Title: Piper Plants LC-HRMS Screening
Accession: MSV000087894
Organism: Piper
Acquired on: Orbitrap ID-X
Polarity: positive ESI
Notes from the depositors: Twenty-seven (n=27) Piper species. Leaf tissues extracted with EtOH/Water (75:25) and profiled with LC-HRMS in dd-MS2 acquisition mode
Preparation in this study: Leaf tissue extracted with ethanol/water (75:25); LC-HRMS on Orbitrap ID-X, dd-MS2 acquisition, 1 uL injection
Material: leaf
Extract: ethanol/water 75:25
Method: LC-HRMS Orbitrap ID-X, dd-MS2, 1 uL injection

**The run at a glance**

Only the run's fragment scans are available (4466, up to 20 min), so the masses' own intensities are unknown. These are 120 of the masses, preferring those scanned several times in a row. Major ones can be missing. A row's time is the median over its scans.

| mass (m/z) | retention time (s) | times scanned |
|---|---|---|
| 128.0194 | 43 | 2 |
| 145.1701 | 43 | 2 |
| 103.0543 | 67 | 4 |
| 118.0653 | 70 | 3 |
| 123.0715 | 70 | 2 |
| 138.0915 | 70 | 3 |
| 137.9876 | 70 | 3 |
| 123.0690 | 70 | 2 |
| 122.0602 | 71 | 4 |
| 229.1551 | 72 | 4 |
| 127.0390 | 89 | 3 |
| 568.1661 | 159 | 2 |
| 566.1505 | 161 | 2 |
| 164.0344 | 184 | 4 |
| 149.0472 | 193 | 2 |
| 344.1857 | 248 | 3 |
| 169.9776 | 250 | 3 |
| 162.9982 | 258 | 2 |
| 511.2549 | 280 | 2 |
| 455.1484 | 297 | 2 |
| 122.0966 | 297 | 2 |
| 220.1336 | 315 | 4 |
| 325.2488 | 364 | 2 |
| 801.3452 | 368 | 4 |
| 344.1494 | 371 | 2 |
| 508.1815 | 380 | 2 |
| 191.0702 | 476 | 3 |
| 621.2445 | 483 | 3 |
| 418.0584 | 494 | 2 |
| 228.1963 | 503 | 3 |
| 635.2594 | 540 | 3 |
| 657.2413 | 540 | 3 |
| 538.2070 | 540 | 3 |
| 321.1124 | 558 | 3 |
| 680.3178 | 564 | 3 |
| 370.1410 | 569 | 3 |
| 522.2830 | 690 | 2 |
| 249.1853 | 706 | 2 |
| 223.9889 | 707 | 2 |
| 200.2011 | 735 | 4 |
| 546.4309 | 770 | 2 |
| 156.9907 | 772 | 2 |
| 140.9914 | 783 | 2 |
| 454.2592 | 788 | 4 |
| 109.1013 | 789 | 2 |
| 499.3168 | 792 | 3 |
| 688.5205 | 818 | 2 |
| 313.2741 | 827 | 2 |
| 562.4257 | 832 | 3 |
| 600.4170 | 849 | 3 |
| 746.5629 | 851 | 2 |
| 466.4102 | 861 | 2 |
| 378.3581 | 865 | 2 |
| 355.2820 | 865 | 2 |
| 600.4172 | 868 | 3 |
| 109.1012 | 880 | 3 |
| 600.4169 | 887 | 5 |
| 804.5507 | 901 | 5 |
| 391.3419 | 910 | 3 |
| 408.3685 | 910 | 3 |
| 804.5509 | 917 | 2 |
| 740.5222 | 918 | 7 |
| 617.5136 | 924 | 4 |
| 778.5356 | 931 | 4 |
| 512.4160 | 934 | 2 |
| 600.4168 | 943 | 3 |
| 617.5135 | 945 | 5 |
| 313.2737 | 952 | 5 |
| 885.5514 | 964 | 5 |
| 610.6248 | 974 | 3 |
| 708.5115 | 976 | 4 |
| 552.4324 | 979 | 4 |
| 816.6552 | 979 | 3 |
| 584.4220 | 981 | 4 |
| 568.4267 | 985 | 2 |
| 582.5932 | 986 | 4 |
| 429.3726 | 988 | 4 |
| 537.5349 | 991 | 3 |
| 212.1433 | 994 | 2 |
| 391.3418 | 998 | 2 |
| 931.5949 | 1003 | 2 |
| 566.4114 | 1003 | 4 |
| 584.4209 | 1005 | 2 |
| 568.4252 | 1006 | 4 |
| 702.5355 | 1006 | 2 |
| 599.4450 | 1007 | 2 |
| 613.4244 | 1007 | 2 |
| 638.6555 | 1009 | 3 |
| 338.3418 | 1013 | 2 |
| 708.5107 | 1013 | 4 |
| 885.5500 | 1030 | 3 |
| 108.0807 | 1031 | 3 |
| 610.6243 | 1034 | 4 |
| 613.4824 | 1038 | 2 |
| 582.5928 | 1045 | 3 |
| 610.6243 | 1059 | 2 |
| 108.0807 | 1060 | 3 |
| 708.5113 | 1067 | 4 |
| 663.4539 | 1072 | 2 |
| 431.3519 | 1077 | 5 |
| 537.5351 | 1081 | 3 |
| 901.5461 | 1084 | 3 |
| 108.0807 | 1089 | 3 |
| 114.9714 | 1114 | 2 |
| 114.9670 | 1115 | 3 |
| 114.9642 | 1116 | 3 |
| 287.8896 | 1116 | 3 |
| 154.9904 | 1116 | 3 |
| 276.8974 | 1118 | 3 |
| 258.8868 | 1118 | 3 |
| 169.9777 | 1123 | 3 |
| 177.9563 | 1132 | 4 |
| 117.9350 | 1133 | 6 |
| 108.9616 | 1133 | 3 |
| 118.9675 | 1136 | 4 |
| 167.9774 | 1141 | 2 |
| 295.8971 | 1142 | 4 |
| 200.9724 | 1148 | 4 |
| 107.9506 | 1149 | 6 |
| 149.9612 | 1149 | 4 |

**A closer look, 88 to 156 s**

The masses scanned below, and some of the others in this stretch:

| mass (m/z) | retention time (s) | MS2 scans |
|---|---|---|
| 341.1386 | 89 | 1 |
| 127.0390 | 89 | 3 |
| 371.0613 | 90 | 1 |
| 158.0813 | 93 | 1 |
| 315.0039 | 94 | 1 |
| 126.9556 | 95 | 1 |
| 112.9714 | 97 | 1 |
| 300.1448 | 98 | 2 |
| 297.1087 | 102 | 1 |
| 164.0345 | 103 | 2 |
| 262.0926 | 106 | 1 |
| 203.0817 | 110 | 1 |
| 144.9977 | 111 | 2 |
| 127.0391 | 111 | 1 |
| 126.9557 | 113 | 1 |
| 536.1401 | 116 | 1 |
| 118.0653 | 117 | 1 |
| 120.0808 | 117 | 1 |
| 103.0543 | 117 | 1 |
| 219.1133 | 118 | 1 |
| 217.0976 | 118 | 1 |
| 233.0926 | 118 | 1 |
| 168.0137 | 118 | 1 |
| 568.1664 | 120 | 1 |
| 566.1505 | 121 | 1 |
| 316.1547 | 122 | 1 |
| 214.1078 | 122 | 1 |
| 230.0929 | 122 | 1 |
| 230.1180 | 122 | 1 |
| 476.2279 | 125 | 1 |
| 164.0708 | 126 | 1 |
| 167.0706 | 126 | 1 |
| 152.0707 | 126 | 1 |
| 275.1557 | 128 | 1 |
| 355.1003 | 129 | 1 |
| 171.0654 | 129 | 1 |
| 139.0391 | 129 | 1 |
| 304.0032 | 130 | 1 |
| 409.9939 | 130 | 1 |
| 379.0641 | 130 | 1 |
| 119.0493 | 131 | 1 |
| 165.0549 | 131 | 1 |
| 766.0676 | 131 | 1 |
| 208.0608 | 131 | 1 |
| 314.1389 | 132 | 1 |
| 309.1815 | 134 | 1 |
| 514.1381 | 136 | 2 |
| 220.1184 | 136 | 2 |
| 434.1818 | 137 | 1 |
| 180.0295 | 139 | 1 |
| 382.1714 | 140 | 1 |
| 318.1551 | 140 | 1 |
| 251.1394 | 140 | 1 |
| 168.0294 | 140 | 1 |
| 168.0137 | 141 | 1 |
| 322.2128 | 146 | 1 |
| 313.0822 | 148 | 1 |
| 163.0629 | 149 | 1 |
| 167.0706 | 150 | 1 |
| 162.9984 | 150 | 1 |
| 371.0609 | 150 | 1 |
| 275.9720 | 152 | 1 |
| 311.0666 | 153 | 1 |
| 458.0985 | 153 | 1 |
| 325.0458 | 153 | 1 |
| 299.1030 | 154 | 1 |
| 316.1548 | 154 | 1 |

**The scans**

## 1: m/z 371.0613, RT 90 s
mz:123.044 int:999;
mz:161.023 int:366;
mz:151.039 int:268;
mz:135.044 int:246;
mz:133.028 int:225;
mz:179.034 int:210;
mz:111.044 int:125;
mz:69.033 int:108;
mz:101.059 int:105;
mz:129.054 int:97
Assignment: Composition C15H15O11+; not identified further. (p = 0.99).
Peaks:
- 69.033 C4H5O+
- 101.059 C5H9O2+
- 111.044 C6H7O2+
- 123.044 C7H7O2+
- 129.054 C6H9O3+
- 133.028 C8H5O2+
- 135.044 C8H7O2+
- 151.039 C8H7O3+
- 161.023 C9H5O3+
- 179.034 C9H7O4+

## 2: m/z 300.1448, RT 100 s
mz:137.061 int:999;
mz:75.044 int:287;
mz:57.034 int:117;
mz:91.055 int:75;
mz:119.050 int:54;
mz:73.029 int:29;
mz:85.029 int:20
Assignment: Composition C14H22NO6+; not identified further.

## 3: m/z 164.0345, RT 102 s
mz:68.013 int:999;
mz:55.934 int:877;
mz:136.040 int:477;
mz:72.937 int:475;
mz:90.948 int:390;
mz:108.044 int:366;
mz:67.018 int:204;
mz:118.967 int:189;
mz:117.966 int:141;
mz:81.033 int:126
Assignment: Composition C8H6NO3+; not identified further. (p = 0.92).
Peaks:
- 67.018 C4H3O+ (C4H3NO2 lost)
- 68.013 C3H2NO+ (C5H4O2 lost)
- 81.033 C5H5O+ (C3HNO2 lost)
- 108.044 C6H6NO+ (C2O2 lost)
- 136.040 C7H6NO2+ (CO lost)

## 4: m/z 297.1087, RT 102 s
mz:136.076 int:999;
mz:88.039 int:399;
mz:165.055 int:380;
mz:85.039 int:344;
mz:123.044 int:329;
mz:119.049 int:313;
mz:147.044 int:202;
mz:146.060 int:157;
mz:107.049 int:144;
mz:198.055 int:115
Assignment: [M+H]+ of C13H16N2O6; probably Aspartyltyrosine, NC(CC(=O)O)C(=O)NC(Cc1ccc(O)cc1)C(=O)O or a near isomer. (p = 0.71). Class: Carboxylic acids and derivatives.
Peaks:
- 85.039 C3H5N2O+
- 88.039 C3H6NO2+
- 107.049 C7H7O+
- 119.049 C8H7O+
- 123.044 C7H7O2+
- 136.076 C8H10NO+
- 146.060 C9H8NO+
- 147.044 C9H7O2+
- 165.055 C9H9O3+
- 198.055 C12H8NO2+

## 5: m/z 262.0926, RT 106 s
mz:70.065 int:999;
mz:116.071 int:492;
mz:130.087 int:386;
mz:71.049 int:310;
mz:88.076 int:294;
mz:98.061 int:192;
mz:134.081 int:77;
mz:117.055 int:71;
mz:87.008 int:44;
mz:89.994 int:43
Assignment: Likely formula C10H15NO7 ([M+H]+, ion C10H16NO7+). (p = 0.98). Class: Carboxylic acids and derivatives.
Peaks:
- 70.065 C4H8N+
- 71.049 C4H7O+
- 87.008 C3H3O3+
- 88.076 C4H10NO+
- 98.061 C5H8NO+
- 116.071 C5H10NO2+
- 117.055 C5H9O3+
- 134.081 C5H12NO3+

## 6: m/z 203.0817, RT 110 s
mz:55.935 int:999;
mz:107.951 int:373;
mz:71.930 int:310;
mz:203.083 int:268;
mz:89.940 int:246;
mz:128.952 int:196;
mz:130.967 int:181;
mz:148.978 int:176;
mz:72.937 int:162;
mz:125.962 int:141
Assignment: Best ion formula, uncertain: C11H11N2O2+. Some main peaks are unassigned, so the spectrum may be mixed.

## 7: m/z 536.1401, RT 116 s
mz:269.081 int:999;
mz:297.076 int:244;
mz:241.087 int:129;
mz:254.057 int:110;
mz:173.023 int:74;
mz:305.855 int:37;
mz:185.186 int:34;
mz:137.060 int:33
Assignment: Best ion formula, uncertain: C24H26NO13+. (p = 0.73).
Peaks:
- 254.057 C15H10O4+•
- 269.081 C16H13O4+
- 297.076 C17H13O5+

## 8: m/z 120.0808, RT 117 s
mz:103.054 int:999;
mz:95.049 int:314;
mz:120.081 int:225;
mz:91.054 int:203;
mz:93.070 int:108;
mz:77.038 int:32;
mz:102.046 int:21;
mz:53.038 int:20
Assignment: Composition C8H10N+; not identified further. (p = 1.00).
Peaks:
- 91.054 C7H7+ (CH3N lost)
- 93.070 C7H9+ (HCN lost)
- 103.054 C8H7+ (NH3 lost)
- 120.081 C8H10N+ precursor

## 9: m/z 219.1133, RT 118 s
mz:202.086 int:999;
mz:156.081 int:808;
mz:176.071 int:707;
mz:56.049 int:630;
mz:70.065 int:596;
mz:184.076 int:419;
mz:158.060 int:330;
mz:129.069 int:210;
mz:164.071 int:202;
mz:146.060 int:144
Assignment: Ion C12H15N2O2+; neutral C12H14N2O2, RDBE 7; structure open.
Peaks:
- 56.049 C3H6N+
- 70.065 C4H8N+
- 129.069 C10H9+ (C2H6N2O2 lost)
- 146.060 C9H8NO+ (C3H7NO lost)
- 156.081 C11H10N+ (CH5NO2 lost)
- 158.060 C10H8NO+ (C2H7NO lost)
- 164.071 C9H10NO2+ (C3H5N lost)
- 176.071 C10H10NO2+ (C2H5N lost)
- 184.076 C12H10NO+ (H2O + NH3 lost)
- 202.086 C12H12NO2+ (NH3 lost)

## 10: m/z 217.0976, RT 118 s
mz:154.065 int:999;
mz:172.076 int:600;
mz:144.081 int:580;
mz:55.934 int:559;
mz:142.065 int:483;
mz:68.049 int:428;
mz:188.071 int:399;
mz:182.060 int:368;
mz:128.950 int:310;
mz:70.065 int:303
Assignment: Likely formula C12H12N2O2 ([M+H]+, ion C12H13N2O2+). (p = 0.95).
Peaks:
- 68.049 C4H6N+
- 70.065 C4H8N+
- 142.065 C10H8N+ (C2H5NO2 lost)
- 144.081 C10H10N+ (C2H3NO2 lost)
- 154.065 C11H8N+ (CH5NO2 lost)
- 172.076 C11H10NO+ (CH3NO lost)
- 182.060 C12H8NO+ (H2O + NH3 lost)
- 188.071 C11H10NO2+ (CH3N lost)

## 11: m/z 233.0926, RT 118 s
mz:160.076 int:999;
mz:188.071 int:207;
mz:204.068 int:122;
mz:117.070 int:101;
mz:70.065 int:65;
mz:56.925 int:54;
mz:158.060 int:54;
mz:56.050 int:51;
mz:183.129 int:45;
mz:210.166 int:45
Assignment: Likely formula C12H12N2O3 ([M+H]+, ion C12H13N2O3+). (p = 0.79).
Possible structures for C12H12N2O3 [M+H]+ (probability):
- Phenobarbital, CCC1(c2ccccc2)C(=O)N=C(O)NC1=O, p=0.12
- something else, p=0.88
Peaks:
- 56.050 C3H6N+
- 70.065 C4H8N+
- 117.070 C9H9+
- 158.060 C10H8NO+ (C2H5NO2 lost)
- 160.076 C10H10NO+ (C2H3NO2 lost)
- 188.071 C11H10NO2+ (CH3NO lost)

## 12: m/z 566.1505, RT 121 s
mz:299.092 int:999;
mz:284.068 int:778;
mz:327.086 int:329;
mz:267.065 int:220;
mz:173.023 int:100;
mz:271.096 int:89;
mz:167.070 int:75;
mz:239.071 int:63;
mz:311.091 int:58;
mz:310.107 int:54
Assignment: Level 4: C25H28NO14+.
Peaks:
- 167.070 C9H11O3+
- 239.071 C15H11O3+
- 267.065 C16H11O4+
- 271.096 C16H15O4+
- 284.068 C16H12O5+•
- 299.092 C17H15O5+
- 310.107 C18H16NO4+
- 311.091 C18H15O5+
- 327.086 C18H15O6+

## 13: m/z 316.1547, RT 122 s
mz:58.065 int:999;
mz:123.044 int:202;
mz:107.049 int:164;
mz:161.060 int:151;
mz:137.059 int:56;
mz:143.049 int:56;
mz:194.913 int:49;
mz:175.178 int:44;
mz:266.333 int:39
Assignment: Composition C18H22NO4+; not identified further. (p = 1.00).
Possible structures for C18H22NO4 [M]+ (probability):
- C[N+]1(C)CCc2cc(O)c(O)cc2C1Cc1ccc(O)c(O)c1, p=0.12
- something else, p=0.88
Peaks:
- 58.065 C3H8N+
- 107.049 C7H7O+
- 123.044 C7H7O2+
- 137.059 C8H9O2+
- 143.049 C10H7O+
- 161.060 C10H9O2+

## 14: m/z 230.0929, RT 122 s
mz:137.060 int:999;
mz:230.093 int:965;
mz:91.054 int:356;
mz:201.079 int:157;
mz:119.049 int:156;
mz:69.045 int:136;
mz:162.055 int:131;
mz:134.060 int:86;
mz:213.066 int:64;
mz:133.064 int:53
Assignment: Ion C12H12N3O2+; neutral C12H11N3O2, RDBE 9; structure open.
Peaks:
- 69.045 C3H5N2+
- 91.054 C7H7+
- 119.049 C8H7O+
- 133.064 C9H9O+ (C3H3N3O lost)
- 134.060 C8H8NO+ (C4H4N2O lost)
- 137.060 C8H9O2+ (C4H3N3 lost)
- 162.055 C9H8NO2+ (C3H4N2 lost)
- 213.066 C12H9N2O2+ (NH3 lost)
- 230.093 C12H12N3O2+ precursor

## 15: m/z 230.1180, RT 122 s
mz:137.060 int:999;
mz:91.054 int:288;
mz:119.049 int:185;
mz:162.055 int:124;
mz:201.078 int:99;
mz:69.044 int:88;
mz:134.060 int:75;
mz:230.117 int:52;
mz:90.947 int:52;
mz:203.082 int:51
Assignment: Best ion formula, uncertain: C14H16NO2+. (p = 0.85).
Possible structures for C14H15NO2 [M+H]+ (probability):
- 4-(2-anilinoethyl)benzene-1,2-diol, Oc1ccc(CCNc2ccccc2)cc1O, p=0.26
- 4-[2-[bis(prop-2-ynyl)amino]ethyl]benzene-1,2-diol, C#CCN(CC#C)CCc1ccc(O)c(O)c1, p=0.04
- something else, p=0.70
Peaks:
- 91.054 C7H7+
- 119.049 C8H7O+
- 134.060 C8H8NO+ (C6H8O lost)
- 137.060 C8H9O2+ (C6H7N lost)
- 162.055 C9H8NO2+ (C5H8 lost)
- 230.117 C14H16NO2+ precursor

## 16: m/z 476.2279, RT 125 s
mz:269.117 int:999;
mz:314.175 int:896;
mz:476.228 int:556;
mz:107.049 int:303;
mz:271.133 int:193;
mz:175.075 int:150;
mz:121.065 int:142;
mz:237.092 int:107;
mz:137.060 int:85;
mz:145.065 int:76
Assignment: Best ion formula, uncertain: C25H34NO8+. (p = 0.82).
Possible structures for C25H34NO8 [M]+ (probability):
- COc1cc2c(cc1O)C(Cc1ccc(OC3OC(CO)C(O)C(O)C3O)cc1)[N+](C)(C)CC2, p=0.18
- something else, p=0.82
Peaks:
- 107.049 C7H7O+
- 121.065 C8H9O+
- 137.060 C8H9O2+
- 145.065 C10H9O+
- 175.075 C11H11O2+
- 237.092 C16H13O2+
- 269.117 C17H17O3+
- 271.133 C17H19O3+
- 314.175 C19H24NO3+
- 476.228 C25H34NO8+ precursor

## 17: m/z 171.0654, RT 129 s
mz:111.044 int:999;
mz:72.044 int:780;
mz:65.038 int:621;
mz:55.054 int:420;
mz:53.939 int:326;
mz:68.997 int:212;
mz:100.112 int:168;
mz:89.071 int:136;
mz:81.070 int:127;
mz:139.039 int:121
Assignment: Likely formula C8H10O4 ([M+H]+, ion C8H11O4+). (p = 0.98).
Peaks:
- 55.054 C4H7+
- 65.038 C5H5+
- 68.997 C3HO2+
- 81.070 C6H9+ (C2H2O4 lost)
- 111.044 C6H7O2+ (C2H4O2 lost)
- 139.039 C7H7O3+ (CH4O lost)

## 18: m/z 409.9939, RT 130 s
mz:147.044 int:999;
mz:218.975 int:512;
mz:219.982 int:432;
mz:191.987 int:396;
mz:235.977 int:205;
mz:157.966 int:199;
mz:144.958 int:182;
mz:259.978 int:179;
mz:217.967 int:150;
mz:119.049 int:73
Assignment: Reads as inorganic or metal-containing ion. (p = 0.80)

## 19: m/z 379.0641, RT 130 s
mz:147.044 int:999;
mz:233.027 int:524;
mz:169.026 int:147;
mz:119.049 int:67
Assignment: [M+Na]+ of C15H16O10; best candidate, uncertain: Coumaroyl + C6H9O8, O=C(C=Cc1ccc(O)cc1)OC(C(=O)O)C(O)C(O)C(O)C(=O)O. (p = 0.67).
Possible structures for C15H16O10 [M+Na]+ (probability):
- Coumaroyl + C6H9O8, O=C(C=Cc1ccc(O)cc1)OC(C(=O)O)C(O)C(O)C(O)C(=O)O, p=0.67
- something else, p=0.33
Peaks:
- 119.049 C8H7O+
- 147.044 C9H7O2+
- 169.026 C9H6NaO2+
- 233.027 C6H10NaO8+

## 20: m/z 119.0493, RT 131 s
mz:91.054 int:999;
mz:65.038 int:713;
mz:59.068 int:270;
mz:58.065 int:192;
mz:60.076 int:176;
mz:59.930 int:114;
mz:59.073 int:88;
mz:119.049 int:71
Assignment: Composition C8H7O+; not identified further. (p = 0.99).
Peaks:
- 65.038 C5H5+ (C3H2O lost)
- 91.054 C7H7+ (CO lost)
- 119.049 C8H7O+ precursor

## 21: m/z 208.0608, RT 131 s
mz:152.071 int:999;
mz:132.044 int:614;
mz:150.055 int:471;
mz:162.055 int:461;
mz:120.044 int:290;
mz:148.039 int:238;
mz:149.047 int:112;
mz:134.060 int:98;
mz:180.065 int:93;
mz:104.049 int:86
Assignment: Composition C10H10NO4+; not identified further. (p = 1.00).
Peaks:
- 104.049 C7H6N+
- 120.044 C7H6NO+ (C3H4O3 lost)
- 132.044 C8H6NO+ (C2H4O3 lost)
- 134.060 C8H8NO+ (C2H2O3 lost)
- 148.039 C8H6NO2+ (C2H4O2 lost)
- 149.047 C8H7NO2+•
- 150.055 C8H8NO2+ (C2H2O2 lost)
- 152.071 C8H10NO2+ (C2O2 lost)
- 162.055 C9H8NO2+ (CH2O2 lost)
- 180.065 C9H10NO3+ (CO lost)

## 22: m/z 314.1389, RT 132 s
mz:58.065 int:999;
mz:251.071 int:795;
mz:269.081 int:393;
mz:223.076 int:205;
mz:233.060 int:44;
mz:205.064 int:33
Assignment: Likely formula C18H20NO4 ([M]+, ion C18H20NO4+). (p = 0.78).
Possible structures for C18H20NO4 [M]+ (probability):
- C[N+]1(C)CCc2cc(O)c(O)c3c2C1Cc1ccc(O)c(O)c1-3 (in silico), p=0.17
- something else, p=0.83
Peaks:
- 58.065 C3H8N+
- 223.076 C15H11O2+ (C3H9NO2 lost)
- 233.060 C16H9O2+
- 251.071 C16H11O3+
- 269.081 C16H13O4+ (C2H7N lost)

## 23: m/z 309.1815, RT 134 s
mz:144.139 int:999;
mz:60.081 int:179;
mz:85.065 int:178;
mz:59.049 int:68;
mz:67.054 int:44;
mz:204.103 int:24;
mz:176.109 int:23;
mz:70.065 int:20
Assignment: Tentative formulas, best first: C16H25N2O4+, score 0.76. The first would be C16H24N2O4 as [M+H]+. Assuming C16H25N2O4+: assigned product ions: 144.139 C8H18NO+, 85.065 C5H9O+, 67.054 C5H7+, 60.081 C3H10N+, 59.049 C3H7O+. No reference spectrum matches.

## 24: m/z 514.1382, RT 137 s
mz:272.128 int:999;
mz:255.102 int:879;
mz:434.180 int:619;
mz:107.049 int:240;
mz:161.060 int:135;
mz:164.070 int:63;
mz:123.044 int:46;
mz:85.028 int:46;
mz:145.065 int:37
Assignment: Likely formula C22H27NO11S ([M+H]+, ion C22H28NO11S+). (p = 0.99).
Peaks:
- 85.028 C4H5O2+
- 107.049 C7H7O+
- 123.044 C7H7O2+
- 161.060 C10H9O2+
- 164.070 C9H10NO2+
- 255.102 C16H15O3+
- 272.128 C16H18NO3+
- 434.180 C22H28NO8+ (SO3 lost)

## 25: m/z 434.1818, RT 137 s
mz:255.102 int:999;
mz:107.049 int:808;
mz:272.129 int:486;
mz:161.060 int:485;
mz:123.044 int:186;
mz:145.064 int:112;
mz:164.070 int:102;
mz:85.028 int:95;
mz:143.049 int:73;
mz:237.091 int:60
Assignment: Tentatively OCC1OC(Oc2ccc(CC3NCCc4cc(O)c(O)cc43)cc2)C(O)C(O)C1O or a related isomer (C22H27NO8, [M+H]+). (p = 0.53). Class: Isoquinolines and derivatives.
Possible structures for C22H27NO8 [M+H]+ (probability):
- OCC1OC(Oc2ccc(CC3NCCc4cc(O)c(O)cc43)cc2)C(O)C(O)C1O, p=0.33
- something else, p=0.67
Peaks:
- 85.028 C4H5O2+
- 107.049 C7H7O+
- 123.044 C7H7O2+
- 143.049 C10H7O+
- 145.064 C10H9O+
- 161.060 C10H9O2+
- 164.070 C9H10NO2+
- 237.091 C16H13O2+
- 255.102 C16H15O3+

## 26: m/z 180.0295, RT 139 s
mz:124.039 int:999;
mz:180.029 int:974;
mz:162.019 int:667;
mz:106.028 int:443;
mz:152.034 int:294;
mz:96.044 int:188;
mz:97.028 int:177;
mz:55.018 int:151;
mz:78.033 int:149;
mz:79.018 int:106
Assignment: Likely formula C8H5NO4 ([M+H]+, ion C8H6NO4+). (p = 0.79).
Possible structures for C8H5NO4 [M+H]+ (probability):
- 4,5-dihydroxy-1H-indole-2,3-dione, O=C1Nc2ccc(O)c(O)c2C1=O, p=0.07
- 5,7-dihydroxy-1H-indole-2,3-dione, O=C1Nc2c(O)cc(O)cc2C1=O, p=0.04
- something else, p=0.89
Peaks:
- 55.018 C3H3O+
- 78.033 C5H4N+
- 79.018 C5H3O+
- 96.044 C5H6NO+ (C3O3 lost)
- 97.028 C5H5O2+ (C3HNO2 lost)
- 106.028 C6H4NO+ (C2H2O3 lost)
- 124.039 C6H6NO2+ (C2O2 lost)
- 152.034 C7H6NO3+ (CO lost)
- 180.029 C8H6NO4+ precursor

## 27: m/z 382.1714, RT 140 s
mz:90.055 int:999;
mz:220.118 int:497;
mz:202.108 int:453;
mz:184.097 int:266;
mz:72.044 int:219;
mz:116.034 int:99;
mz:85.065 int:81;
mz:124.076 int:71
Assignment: Composition C15H28NO10+; not identified further. (p = 1.00). Class: Fatty Acyls.
Peaks:
- 72.044 C3H6NO+
- 85.065 C5H9O+
- 90.055 C3H8NO2+
- 116.034 C4H6NO3+
- 124.076 C7H10NO+
- 184.097 C9H14NO3+
- 202.108 C9H16NO4+
- 220.118 C9H18NO5+

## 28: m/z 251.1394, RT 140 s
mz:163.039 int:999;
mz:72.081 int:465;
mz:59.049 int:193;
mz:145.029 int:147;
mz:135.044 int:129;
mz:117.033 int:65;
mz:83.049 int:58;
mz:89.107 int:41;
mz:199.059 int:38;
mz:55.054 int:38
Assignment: [M+H]+ of C13H18N2O3. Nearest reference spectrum Caffeoyl putrescin, NCCCCNC(=O)C=Cc1ccc(O)c(O)c1; the fit is partial, so an isomer is as likely. Compound class: Phenylpropanoids and polyketides > Cinnamic acids and derivatives.
Peaks:
- 72.081 C4H10N+
- 89.107 C4H13N2+
- 117.033 C8H5O+
- 135.044 C8H7O2+
- 163.039 C9H7O3+ (C4H12N2 lost)

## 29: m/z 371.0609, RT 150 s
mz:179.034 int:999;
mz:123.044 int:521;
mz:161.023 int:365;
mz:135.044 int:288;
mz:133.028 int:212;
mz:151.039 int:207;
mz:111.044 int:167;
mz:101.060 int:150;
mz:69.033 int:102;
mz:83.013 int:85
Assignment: Likely formula C15H14O11 ([M+H]+, ion C15H15O11+). (p = 0.94).
Peaks:
- 69.033 C4H5O+
- 83.013 C4H3O2+
- 101.060 C5H9O2+
- 111.044 C6H7O2+
- 123.044 C7H7O2+
- 133.028 C8H5O2+
- 135.044 C8H7O2+
- 151.039 C8H7O3+
- 161.023 C9H5O3+
- 179.034 C9H7O4+

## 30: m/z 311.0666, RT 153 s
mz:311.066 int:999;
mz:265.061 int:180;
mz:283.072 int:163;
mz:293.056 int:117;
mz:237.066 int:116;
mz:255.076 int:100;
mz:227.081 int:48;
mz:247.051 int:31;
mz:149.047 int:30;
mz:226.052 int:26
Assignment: Likely formula C16H10N2O5 ([M+H]+, ion C16H11N2O5+). (p = 0.97).
Peaks:
- 149.047 C8H7NO2+•
- 227.081 C13H11N2O2+ (C3O3 lost)
- 237.066 C14H9N2O2+ (C2H2O3 lost)
- 255.076 C14H11N2O3+ (C2O2 lost)
- 265.061 C15H9N2O3+ (CH2O2 lost)
- 283.072 C15H11N2O4+ (CO lost)
- 293.056 C16H9N2O4+ (H2O lost)
- 311.066 C16H11N2O5+ precursor

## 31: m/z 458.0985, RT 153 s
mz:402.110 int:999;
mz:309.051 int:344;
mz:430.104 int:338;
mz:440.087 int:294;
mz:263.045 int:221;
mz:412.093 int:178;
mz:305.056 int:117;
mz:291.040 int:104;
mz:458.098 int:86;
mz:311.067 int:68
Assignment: Losses from the precursor: H2O to 440.087, CH2O2 to 412.093. No formula scored well. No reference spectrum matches.

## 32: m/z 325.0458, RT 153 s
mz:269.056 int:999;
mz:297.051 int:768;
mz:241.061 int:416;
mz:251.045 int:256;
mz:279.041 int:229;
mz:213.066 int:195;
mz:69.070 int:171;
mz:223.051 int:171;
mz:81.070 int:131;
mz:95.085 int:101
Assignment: Likely formula C16H8N2O6 ([M+H]+, ion C16H9N2O6+). (p = 0.74).
Peaks:
- 223.051 C13H7N2O2+
- 241.061 C13H9N2O3+ (C3O3 lost)
- 269.056 C14H9N2O4+ (C2O2 lost)
- 297.051 C15H9N2O5+ (CO lost)

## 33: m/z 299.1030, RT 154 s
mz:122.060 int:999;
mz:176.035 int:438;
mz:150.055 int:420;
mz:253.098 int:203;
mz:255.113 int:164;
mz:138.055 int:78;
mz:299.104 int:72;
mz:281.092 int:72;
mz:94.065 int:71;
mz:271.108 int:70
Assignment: Likely formula C16H14N2O4 ([M+H]+, ion C16H15N2O4+). (p = 0.82).
Peaks:
- 94.065 C6H8N+
- 122.060 C7H8NO+
- 138.055 C7H8NO2+
- 150.055 C8H8NO2+
- 176.035 C9H6NO3+
- 253.098 C15H13N2O2+ (CH2O2 lost)
- 255.113 C15H15N2O2+ (CO2 lost)
- 271.108 C15H15N2O3+ (CO lost)
- 281.092 C16H13N2O3+ (H2O lost)
- 299.104 C16H15N2O4+ precursor

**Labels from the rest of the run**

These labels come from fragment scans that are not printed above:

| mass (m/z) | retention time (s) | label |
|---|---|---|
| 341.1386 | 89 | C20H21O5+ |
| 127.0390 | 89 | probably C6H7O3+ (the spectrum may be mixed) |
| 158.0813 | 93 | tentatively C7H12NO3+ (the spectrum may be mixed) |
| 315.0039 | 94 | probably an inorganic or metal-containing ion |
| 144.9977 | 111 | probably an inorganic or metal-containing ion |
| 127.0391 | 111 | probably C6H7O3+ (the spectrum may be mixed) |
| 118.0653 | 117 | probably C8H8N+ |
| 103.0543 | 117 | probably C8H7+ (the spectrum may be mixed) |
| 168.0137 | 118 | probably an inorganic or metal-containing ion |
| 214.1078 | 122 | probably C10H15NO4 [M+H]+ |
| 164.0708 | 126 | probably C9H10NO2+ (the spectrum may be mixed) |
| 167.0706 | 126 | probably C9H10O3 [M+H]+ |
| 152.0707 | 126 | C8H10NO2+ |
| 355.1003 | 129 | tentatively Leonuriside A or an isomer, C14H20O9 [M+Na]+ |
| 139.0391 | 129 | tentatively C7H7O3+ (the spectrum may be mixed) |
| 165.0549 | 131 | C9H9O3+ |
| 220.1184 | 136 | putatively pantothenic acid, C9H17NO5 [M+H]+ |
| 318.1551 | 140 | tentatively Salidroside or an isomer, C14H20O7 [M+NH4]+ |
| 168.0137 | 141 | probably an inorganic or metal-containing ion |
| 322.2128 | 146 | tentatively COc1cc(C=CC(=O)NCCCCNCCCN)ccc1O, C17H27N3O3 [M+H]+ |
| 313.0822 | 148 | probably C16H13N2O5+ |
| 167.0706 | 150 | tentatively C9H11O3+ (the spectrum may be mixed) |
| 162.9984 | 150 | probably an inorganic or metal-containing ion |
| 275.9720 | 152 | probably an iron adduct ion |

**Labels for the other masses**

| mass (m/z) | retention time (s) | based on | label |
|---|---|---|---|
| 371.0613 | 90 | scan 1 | C15H15O11+ |
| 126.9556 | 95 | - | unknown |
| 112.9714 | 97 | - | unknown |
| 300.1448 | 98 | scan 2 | probably C14H22NO6+ |
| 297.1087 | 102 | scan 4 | likely Aspartyltyrosine or an isomer, C13H16N2O6 [M+H]+ |
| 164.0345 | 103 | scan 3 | C8H6NO3+ |
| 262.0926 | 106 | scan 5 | probably C10H15NO7 [M+H]+ |
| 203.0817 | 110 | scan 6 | tentatively C11H11N2O2+ (the spectrum may be mixed) |
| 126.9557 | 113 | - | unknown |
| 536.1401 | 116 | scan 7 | tentatively C24H26NO13+ |
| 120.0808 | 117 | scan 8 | C8H10N+ |
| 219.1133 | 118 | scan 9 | C12H15N2O2+ |
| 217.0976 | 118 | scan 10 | probably C12H12N2O2 [M+H]+ |
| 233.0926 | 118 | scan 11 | probably C12H12N2O3 [M+H]+ |
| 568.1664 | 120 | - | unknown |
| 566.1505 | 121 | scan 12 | C25H28NO14+ |
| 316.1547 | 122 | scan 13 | C18H22NO4+ |
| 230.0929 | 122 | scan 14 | C12H12N3O2+ |
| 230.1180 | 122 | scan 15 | tentatively C14H16NO2+ |
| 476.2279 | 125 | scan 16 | tentatively C25H34NO8+ |
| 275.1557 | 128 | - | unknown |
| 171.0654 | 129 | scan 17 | probably C8H10O4 [M+H]+ |
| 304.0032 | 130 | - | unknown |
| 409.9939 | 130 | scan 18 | probably an inorganic or metal-containing ion |
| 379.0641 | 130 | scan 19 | tentatively Coumaroyl + C6H9O8, C15H16O10 [M+Na]+ |
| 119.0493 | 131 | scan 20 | C8H7O+ |
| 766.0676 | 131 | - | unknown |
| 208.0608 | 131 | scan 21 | C10H10NO4+ |
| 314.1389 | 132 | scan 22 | probably C18H20NO4 [M]+ |
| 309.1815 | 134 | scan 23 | unknown |
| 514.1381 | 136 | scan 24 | probably C22H27NO11S [M+H]+ |
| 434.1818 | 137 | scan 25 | tentatively OCC1OC(Oc2ccc(CC3NCCc4cc(O)c(O)cc43)cc2)C(O)C(O)C1O or an isomer, C22H27NO8 [M+H]+ |
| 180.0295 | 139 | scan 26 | probably C8H5NO4 [M+H]+ |
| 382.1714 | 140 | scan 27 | C15H28NO10+ |
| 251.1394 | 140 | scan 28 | tentatively Caffeoyl putrescin or an isomer, C13H18N2O3 [M+H]+ |
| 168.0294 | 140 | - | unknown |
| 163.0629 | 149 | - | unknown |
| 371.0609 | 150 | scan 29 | probably C15H14O11 [M+H]+ |
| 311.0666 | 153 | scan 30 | probably C16H10N2O5 [M+H]+ |
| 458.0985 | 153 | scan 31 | unknown |
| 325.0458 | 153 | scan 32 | probably C16H8N2O6 [M+H]+ |
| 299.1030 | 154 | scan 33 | probably C16H14N2O4 [M+H]+ |
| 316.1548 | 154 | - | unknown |